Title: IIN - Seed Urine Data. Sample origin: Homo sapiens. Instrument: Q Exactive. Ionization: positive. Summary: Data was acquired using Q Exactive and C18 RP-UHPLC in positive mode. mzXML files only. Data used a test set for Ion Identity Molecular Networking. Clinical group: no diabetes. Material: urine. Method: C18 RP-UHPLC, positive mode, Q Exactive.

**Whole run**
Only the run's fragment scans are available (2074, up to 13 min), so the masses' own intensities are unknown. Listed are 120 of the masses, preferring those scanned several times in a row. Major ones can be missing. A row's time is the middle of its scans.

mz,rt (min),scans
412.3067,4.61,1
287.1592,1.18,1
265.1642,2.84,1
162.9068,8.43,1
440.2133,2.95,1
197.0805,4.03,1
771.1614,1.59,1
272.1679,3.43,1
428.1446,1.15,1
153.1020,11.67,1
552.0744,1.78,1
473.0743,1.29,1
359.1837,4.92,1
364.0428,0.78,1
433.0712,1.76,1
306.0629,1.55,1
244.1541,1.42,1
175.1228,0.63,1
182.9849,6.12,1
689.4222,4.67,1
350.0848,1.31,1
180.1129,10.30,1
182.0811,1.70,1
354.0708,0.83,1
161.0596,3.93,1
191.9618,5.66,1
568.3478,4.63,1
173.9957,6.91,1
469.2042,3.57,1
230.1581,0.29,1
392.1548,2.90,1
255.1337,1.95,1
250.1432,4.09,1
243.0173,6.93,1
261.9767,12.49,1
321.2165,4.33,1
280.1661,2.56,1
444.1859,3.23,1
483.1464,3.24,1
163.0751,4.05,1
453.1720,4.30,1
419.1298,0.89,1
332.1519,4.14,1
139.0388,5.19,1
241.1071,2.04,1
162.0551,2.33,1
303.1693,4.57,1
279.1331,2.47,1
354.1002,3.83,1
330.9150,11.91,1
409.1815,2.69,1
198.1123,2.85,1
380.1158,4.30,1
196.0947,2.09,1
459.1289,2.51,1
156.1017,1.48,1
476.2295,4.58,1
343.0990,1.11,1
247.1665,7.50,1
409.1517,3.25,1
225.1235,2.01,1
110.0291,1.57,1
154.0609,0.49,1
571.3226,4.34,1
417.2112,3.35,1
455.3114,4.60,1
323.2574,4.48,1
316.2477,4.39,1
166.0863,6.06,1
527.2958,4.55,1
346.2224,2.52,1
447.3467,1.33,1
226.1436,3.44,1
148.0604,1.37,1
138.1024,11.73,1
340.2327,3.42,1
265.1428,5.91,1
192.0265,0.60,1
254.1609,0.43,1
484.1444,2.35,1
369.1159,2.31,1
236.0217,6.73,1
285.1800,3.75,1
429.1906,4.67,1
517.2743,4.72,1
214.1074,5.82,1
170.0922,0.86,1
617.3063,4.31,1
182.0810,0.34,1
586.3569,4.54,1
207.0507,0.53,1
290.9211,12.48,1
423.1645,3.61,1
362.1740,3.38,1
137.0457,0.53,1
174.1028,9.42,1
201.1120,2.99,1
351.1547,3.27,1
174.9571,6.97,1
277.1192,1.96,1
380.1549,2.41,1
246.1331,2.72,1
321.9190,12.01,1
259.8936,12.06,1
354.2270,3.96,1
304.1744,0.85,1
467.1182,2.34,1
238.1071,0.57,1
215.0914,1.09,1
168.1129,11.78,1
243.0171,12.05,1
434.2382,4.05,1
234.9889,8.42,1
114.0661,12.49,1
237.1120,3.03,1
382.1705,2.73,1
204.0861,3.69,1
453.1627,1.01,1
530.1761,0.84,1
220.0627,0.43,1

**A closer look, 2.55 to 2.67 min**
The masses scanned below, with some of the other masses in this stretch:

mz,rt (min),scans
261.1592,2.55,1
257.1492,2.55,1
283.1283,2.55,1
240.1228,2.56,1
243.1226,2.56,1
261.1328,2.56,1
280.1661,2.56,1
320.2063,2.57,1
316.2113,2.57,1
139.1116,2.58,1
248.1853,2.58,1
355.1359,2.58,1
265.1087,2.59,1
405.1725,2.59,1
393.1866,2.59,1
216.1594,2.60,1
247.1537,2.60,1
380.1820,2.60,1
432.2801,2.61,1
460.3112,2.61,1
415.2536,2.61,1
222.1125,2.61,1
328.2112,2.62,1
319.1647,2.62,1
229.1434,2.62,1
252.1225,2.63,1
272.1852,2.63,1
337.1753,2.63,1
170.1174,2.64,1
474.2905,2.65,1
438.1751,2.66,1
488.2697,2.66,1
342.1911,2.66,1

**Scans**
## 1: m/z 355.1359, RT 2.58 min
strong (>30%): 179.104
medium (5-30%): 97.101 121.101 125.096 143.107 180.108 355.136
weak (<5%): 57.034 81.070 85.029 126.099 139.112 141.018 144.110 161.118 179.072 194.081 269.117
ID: Tentative composition C15H24NaO8+. Another ion of the same compound would help confirm this.
Peak assignments:
  97.101 = C7H13+
  121.101 = C9H13+
  125.096 = C8H13O+
  143.107 = C8H15O2+
  179.104 = C9H16NaO2+
  355.136 = C15H24NaO8+ precursor

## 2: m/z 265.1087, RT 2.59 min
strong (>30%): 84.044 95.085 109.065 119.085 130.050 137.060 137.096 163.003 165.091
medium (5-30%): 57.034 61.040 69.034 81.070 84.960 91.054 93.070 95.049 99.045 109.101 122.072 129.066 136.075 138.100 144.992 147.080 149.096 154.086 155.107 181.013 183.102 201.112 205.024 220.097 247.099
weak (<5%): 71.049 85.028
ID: Losses from the precursor: H2O to 247.099. By mass alone: 155.107 C9H15O2+, 149.096 C10H13O+, 137.096 C9H13O+, 119.085 C9H11+, 109.101 C8H13+, 109.065 C7H9O+, 99.045 C5H7O2+, 95.085 C7H11+, 95.049 C6H7O+, 93.070 C7H9+, 91.054 C7H7+, 84.044 C4H6NO+, 81.070 C6H9+, 69.034 C4H5O+, 57.034 C3H5O+. Often a marker: 91.054 (benzyl or tropylium), 84.044 (glutamate or glutamine fragment); isomers are possible.

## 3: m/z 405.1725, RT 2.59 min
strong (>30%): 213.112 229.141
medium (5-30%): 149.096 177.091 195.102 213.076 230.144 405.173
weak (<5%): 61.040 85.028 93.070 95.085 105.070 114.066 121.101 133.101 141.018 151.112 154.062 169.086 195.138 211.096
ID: Losses from the precursor: C6H8O6 to 229.141. By mass alone: 149.096 C10H13O+. Ranked ion formulas (unconfirmed): C16H30NaO10+, score 0.22.

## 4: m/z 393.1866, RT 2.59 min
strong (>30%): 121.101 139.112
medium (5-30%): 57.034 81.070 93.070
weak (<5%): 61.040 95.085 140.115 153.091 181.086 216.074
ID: Tentative composition C16H29N2O9+. Another ion of the same compound would help confirm this.
Peak assignments:
  57.034 = C3H5O+
  81.070 = C6H9+
  93.070 = C7H9+
  121.101 = C9H13+
  139.112 = C9H15O+

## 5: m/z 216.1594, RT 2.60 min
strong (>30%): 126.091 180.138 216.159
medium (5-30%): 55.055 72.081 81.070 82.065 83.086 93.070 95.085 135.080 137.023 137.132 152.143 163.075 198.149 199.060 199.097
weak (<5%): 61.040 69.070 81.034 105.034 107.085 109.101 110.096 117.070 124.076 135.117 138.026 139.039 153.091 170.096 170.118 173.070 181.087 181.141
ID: The ion is C11H22NO3+.
Peak assignments:
  55.055 = C4H7+
  72.081 = C4H10N+
  81.034 = C5H5O+
  81.070 = C6H9+
  82.065 = C5H8N+
  83.086 = C6H11+
  93.070 = C7H9+
  95.085 = C7H11+
  107.085 = C8H11+
  109.101 = C8H13+
  110.096 = C7H12N+
  126.091 = C7H12NO+
  135.080 = C9H11O+
  137.132 = C10H17+
  152.143 = C10H18N+
  153.091 = C9H13O2+
  180.138 = C11H18NO+
  198.149 = C11H20NO2+
  216.159 = C11H22NO3+ precursor

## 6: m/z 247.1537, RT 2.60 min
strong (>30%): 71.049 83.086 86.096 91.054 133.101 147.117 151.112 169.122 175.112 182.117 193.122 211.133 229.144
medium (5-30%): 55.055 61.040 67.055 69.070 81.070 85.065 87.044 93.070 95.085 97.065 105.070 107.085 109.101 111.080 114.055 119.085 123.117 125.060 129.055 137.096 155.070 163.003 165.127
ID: Losses from the precursor: H2O to 229.144, 2 H2O to 211.133, 3 H2O to 193.122. By mass alone: 169.122 C10H17O2+, 129.055 C6H9O3+, 123.117 C9H15+, 111.080 C7H11O+, 109.101 C8H13+, 97.065 C6H9O+, 95.085 C7H11+, 87.044 C4H7O2+, 86.096 C5H12N+, 85.065 C5H9O+, 83.086 C6H11+, 81.070 C6H9+, 71.049 C4H7O+, 69.070 C5H9+, 67.055 C5H7+, 55.055 C4H7+. Often a marker: 86.096 (leucine or isoleucine immonium); isomers are possible.

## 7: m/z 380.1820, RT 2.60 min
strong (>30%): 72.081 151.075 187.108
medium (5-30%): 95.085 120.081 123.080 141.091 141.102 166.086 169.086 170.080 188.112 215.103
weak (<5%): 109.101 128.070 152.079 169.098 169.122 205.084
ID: [M+H]+ of C18H25N3O6; a weak lead is Asp-Val-Phe, CC(C)C(NC(=O)C(N)CC(=O)O)C(=O)NC(Cc1ccccc1)C(=O)O or something close to it.
Peak assignments:
  72.081 = C4H10N+
  95.085 = C7H11+
  120.081 = C8H10N+
  123.080 = C8H11O+
  128.070 = C6H10NO2+
  141.091 = C8H13O2+
  141.102 = C7H13N2O+
  151.075 = C9H11O2+
  166.086 = C9H12NO2+
  169.086 = C9H13O3+
  170.080 = C8H12NO3+
  187.108 = C8H15N2O3+
  215.103 = C9H15N2O4+
Possible structures for C18H25N3O6 [M+H]+ (probability):
  29% Asp-Val-Phe, CC(C)C(NC(=O)C(N)CC(=O)O)C(=O)NC(Cc1ccccc1)C(=O)O
  71% other

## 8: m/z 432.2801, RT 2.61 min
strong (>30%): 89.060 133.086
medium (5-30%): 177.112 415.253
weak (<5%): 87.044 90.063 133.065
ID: [M+NH4]+ of C18H38O10, probably Nonaethylene glycol, OCCOCCOCCOCCOCCOCCOCCOCCOCCO.
Peak assignments:
  87.044 = C4H7O2+
  89.060 = C4H9O2+
  133.086 = C6H13O3+
  177.112 = C8H17O4+
  415.253 = C18H39O10+
Possible structures for C18H38O10 [M+NH4]+ (probability):
  88% Nonaethylene glycol, OCCOCCOCCOCCOCCOCCOCCOCCOCCO
  12% other

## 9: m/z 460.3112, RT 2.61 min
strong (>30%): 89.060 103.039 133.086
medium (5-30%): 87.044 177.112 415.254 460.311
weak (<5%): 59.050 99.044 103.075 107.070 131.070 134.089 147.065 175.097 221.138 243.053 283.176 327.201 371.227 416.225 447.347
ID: [M+NH4]+ of C20H42O10; best candidate, uncertain: PEG-10EO, CCOCCOCCOCCOCCOCCOCCOCCOCCOCCO.
Peak assignments:
  87.044 = C4H7O2+
  89.060 = C4H9O2+
  103.039 = C4H7O3+
  131.070 = C6H11O3+
  133.086 = C6H13O3+
  177.112 = C8H17O4+
  221.138 = C10H21O5+
  415.254 = C18H39O10+
  460.311 = C20H46NO10+ precursor
Possible structures for C20H42O10 [M+NH4]+ (probability):
  54% PEG-10EO, CCOCCOCCOCCOCCOCCOCCOCCOCCOCCO
  46% other

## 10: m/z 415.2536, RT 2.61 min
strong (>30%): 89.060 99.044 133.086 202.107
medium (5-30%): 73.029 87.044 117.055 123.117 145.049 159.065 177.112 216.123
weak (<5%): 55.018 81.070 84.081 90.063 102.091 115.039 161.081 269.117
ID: Appears at about the same time as scan 8, and the two masses fit one molecule, C18H38O10, as [M+NH4]+ there and [M+H]+ here. [M+H]+ of C18H38O10, probably Nonaethylene glycol, OCCOCCOCCOCCOCCOCCOCCOCCOCCO.
Peak assignments:
  73.029 = C3H5O2+
  81.070 = C6H9+
  87.044 = C4H7O2+
  89.060 = C4H9O2+
  99.044 = C5H7O2+
  117.055 = C5H9O3+
  123.117 = C9H15+
  133.086 = C6H13O3+
  145.049 = C6H9O4+
  159.065 = C7H11O4+
  161.081 = C7H13O4+
  177.112 = C8H17O4+
Possible structures for C18H38O10 [M+H]+ (probability):
  76% Nonaethylene glycol, OCCOCCOCCOCCOCCOCCOCCOCCOCCO
  24% other

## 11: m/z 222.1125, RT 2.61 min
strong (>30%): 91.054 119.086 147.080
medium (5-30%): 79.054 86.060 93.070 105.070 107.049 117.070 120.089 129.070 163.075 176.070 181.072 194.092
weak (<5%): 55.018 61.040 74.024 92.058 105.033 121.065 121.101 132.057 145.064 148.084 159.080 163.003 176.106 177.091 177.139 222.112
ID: The ion is C12H16NO3+. Likely class: Carboxylic acids and derivatives.
Peak assignments:
  79.054 = C6H7+
  86.060 = C4H8NO+
  91.054 = C7H7+
  93.070 = C7H9+
  105.070 = C8H9+
  107.049 = C7H7O+
  117.070 = C9H9+
  119.086 = C9H11+
  129.070 = C10H9+
  147.080 = C10H11O+
  163.075 = C10H11O2+
  176.070 = C10H10NO2+
  176.106 = C11H14NO+
  222.112 = C12H16NO3+ precursor

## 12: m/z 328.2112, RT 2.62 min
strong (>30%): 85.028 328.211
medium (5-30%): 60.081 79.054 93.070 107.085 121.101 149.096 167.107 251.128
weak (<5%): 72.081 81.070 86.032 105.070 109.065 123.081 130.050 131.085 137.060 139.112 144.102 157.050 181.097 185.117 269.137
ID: [M+H]+ of CAR 10:2;O, C17H29NO5 (rule-based lipid annotation).
Peak assignments:
  60.081 = C3H10N+
  79.054 = C6H7+
  81.070 = C6H9+
  85.028 = C4H5O2+
  93.070 = C7H9+
  107.085 = C8H11+
  121.101 = C9H13+
  130.050 = C5H8NO3+
  149.096 = C10H13O+
  167.107 = C10H15O2+
  251.128 = C14H19O4+
  328.211 = C17H30NO5+ precursor

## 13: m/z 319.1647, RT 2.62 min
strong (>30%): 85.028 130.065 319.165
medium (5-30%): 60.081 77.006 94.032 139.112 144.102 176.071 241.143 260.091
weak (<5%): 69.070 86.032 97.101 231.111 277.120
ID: [M+H]+ of C17H22N2O4, probably C[N+](C)(C)CC(CC(=O)[O-])OC(=O)Cc1c[nH]c2ccccc12.
Peak assignments:
  60.081 = C3H10N+ protonated trimethylamine
  85.028 = C4H5O2+ acylcarnitine marker
  130.065 = C9H8N+ indolylmethyl (quinolinium)
  139.112 = C9H15O+
  144.102 = C7H14NO2+
  176.071 = C10H10NO2+
  241.143 = C13H21O4+
  260.091 = C14H14NO4+
  319.165 = C17H23N2O4+ precursor
Possible structures for C17H22N2O4 [M+H]+ (probability):
  71% C[N+](C)(C)CC(CC(=O)[O-])OC(=O)Cc1c[nH]c2ccccc12
  29% other

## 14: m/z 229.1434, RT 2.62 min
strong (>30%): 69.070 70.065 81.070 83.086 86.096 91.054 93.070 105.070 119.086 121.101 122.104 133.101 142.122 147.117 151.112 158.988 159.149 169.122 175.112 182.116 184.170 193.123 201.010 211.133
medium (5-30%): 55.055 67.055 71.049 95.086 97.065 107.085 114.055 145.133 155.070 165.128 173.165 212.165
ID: Losses from the precursor: 2 H2O to 193.123, 3 H2O to 175.112, C2H4O2 to 169.122, C6H10O4 to 83.086. By mass alone: 169.122 C10H17O2+, 165.128 C11H17O+, 159.149 C8H19N2O+, 155.070 C8H11O3+, 151.112 C10H15O+, 121.101 C9H13+, 107.085 C8H11+, 97.065 C6H9O+, 95.086 C7H11+, 93.070 C7H9+, 86.096 C5H12N+, 83.086 C6H11+, 81.070 C6H9+, 71.049 C4H7O+, 70.065 C4H8N+, 69.070 C5H9+, 67.055 C5H7+, 55.055 C4H7+. Often a marker: 86.096 (leucine or isoleucine immonium), 70.065 (proline immonium); isomers are possible.

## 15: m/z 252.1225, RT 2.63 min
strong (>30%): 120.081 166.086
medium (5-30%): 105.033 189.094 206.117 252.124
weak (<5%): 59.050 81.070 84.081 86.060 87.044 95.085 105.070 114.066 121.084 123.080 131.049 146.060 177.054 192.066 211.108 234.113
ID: Level 3: related to the [M+H]+ ion of 3-hydroxypentanoyl phenylalanine, CCC(O)CC(=O)NC(Cc1ccccc1)C(=O)O, with -CH2 (-14.0157 Da). Formula C13H17NO4, [M+H]+. Probably one CH2 fewer (demethylated form or lower homolog); the site is not known. The link is tentative.
Peak assignments:
  59.050 = C3H7O+
  87.044 = C4H7O2+
  120.081 = C8H10N+
  131.049 = C9H7O+
  146.060 = C9H8NO+
  166.086 = C9H12NO2+
  192.066 = C10H10NO3+
  206.117 = C12H16NO2+
  234.113 = C13H16NO3+
  252.124 = C13H18NO4+ precursor

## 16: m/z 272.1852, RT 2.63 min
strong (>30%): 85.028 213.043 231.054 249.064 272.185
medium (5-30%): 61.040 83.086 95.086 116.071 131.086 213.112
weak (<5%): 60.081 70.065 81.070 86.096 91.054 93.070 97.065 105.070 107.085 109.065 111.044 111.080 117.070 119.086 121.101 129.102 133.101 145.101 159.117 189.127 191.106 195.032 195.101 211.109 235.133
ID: CAR 7:1, C14H25NO4, [M+H]+; acylcarnitine by its class-specific fragments. The chain is known only by its carbons and double bonds.
Peak assignments:
  60.081 = C3H10N+
  81.070 = C6H9+
  83.086 = C6H11+
  85.028 = C4H5O2+
  86.096 = C5H12N+
  93.070 = C7H9+
  95.086 = C7H11+
  116.071 = C5H10NO2+
  131.086 = C10H11+
  145.101 = C11H13+
  213.112 = C11H17O4+
  272.185 = C14H26NO4+ precursor

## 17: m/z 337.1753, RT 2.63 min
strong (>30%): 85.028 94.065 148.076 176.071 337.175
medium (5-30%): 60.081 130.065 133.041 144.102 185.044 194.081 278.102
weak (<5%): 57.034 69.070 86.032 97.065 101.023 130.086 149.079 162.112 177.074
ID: Likely formula C17H24N2O5 ([M+H]+, ion C17H25N2O5+).
Peak assignments:
  60.081 = C3H10N+
  85.028 = C4H5O2+
  94.065 = C6H8N+
  130.065 = C9H8N+
  144.102 = C7H14NO2+
  148.076 = C9H10NO+
  176.071 = C10H10NO2+
  185.044 = C8H9O5+
  194.081 = C10H12NO3+
  278.102 = C14H16NO5+
  337.175 = C17H25N2O5+ precursor
Possible structures for C17H24N2O5 [M+H]+ (probability):
  22% C[N+](C)(C)CC(CC(=O)[O-])OC(=O)CCC(=O)Nc1ccccc1 (in silico)
  78% other

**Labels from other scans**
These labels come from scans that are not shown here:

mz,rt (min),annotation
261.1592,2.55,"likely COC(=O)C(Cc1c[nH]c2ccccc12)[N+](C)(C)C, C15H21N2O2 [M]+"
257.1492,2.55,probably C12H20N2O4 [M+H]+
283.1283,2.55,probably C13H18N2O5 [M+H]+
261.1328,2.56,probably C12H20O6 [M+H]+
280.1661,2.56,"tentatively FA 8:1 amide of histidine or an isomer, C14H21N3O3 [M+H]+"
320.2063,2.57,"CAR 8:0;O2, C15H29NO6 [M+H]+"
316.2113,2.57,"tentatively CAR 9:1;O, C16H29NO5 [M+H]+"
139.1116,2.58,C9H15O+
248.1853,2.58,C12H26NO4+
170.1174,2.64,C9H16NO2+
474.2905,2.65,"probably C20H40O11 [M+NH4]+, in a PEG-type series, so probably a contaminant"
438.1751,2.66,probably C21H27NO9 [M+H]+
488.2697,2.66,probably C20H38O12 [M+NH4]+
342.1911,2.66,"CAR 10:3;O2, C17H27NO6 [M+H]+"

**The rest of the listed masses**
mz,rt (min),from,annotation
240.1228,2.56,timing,probably [M+H-NH3]+ of the molecule that gives 257.1492 (C12H20N2O4)
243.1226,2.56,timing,probably [M+H-H2O]+ of the molecule that gives 261.1328 (C12H20O6)
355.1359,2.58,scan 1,tentatively C15H24NaO8+
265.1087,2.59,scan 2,unassigned
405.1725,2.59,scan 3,unassigned
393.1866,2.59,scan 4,tentatively C16H29N2O9+
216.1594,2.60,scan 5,C11H22NO3+
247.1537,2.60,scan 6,unassigned
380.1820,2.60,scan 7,"tentatively Asp-Val-Phe or an isomer, C18H25N3O6 [M+H]+"
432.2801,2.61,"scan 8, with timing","probably [M+NH4]+ of the molecule that gives 415.2536 (likely Nonaethylene glycol), usually a lab contaminant"
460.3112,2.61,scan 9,"tentatively PEG-10EO, C20H42O10 [M+NH4]+, usually a lab contaminant"
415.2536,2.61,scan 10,"likely Nonaethylene glycol, C18H38O10 [M+H]+, usually a lab contaminant"
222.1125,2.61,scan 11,C12H16NO3+
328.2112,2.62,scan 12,"CAR 10:2;O, C17H29NO5 [M+H]+"
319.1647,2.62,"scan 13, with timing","likely C[N+](C)(C)CC(CC(=O)[O-])OC(=O)Cc1c[nH]c2ccccc12, C17H22N2O4 [M+H]+, though it may just be [M+H-H2O]+ of the molecule that gives 337.1753 (C17H24N2O5)"
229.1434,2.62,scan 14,unassigned
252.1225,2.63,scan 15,probably C13H17NO4 [M+H]+
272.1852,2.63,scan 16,"CAR 7:1, C14H25NO4 [M+H]+"
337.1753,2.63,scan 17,probably C17H24N2O5 [M+H]+

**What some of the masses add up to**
- At 2.55 min, 2 masses probably come from one molecule, C12H20N2O4: 257.1492 [M+H]+ and 240.1228 [M+H-NH3]+.
- At 2.56 min, 2 masses probably come from one molecule, C12H20O6: 261.1328 [M+H]+ and 243.1226 [M+H-H2O]+.
- At 2.61 min, 2 masses probably come from one molecule, likely Nonaethylene glycol (C18H38O10), usually a lab contaminant: 415.2536 [M+H]+ and 432.2801 [M+NH4]+.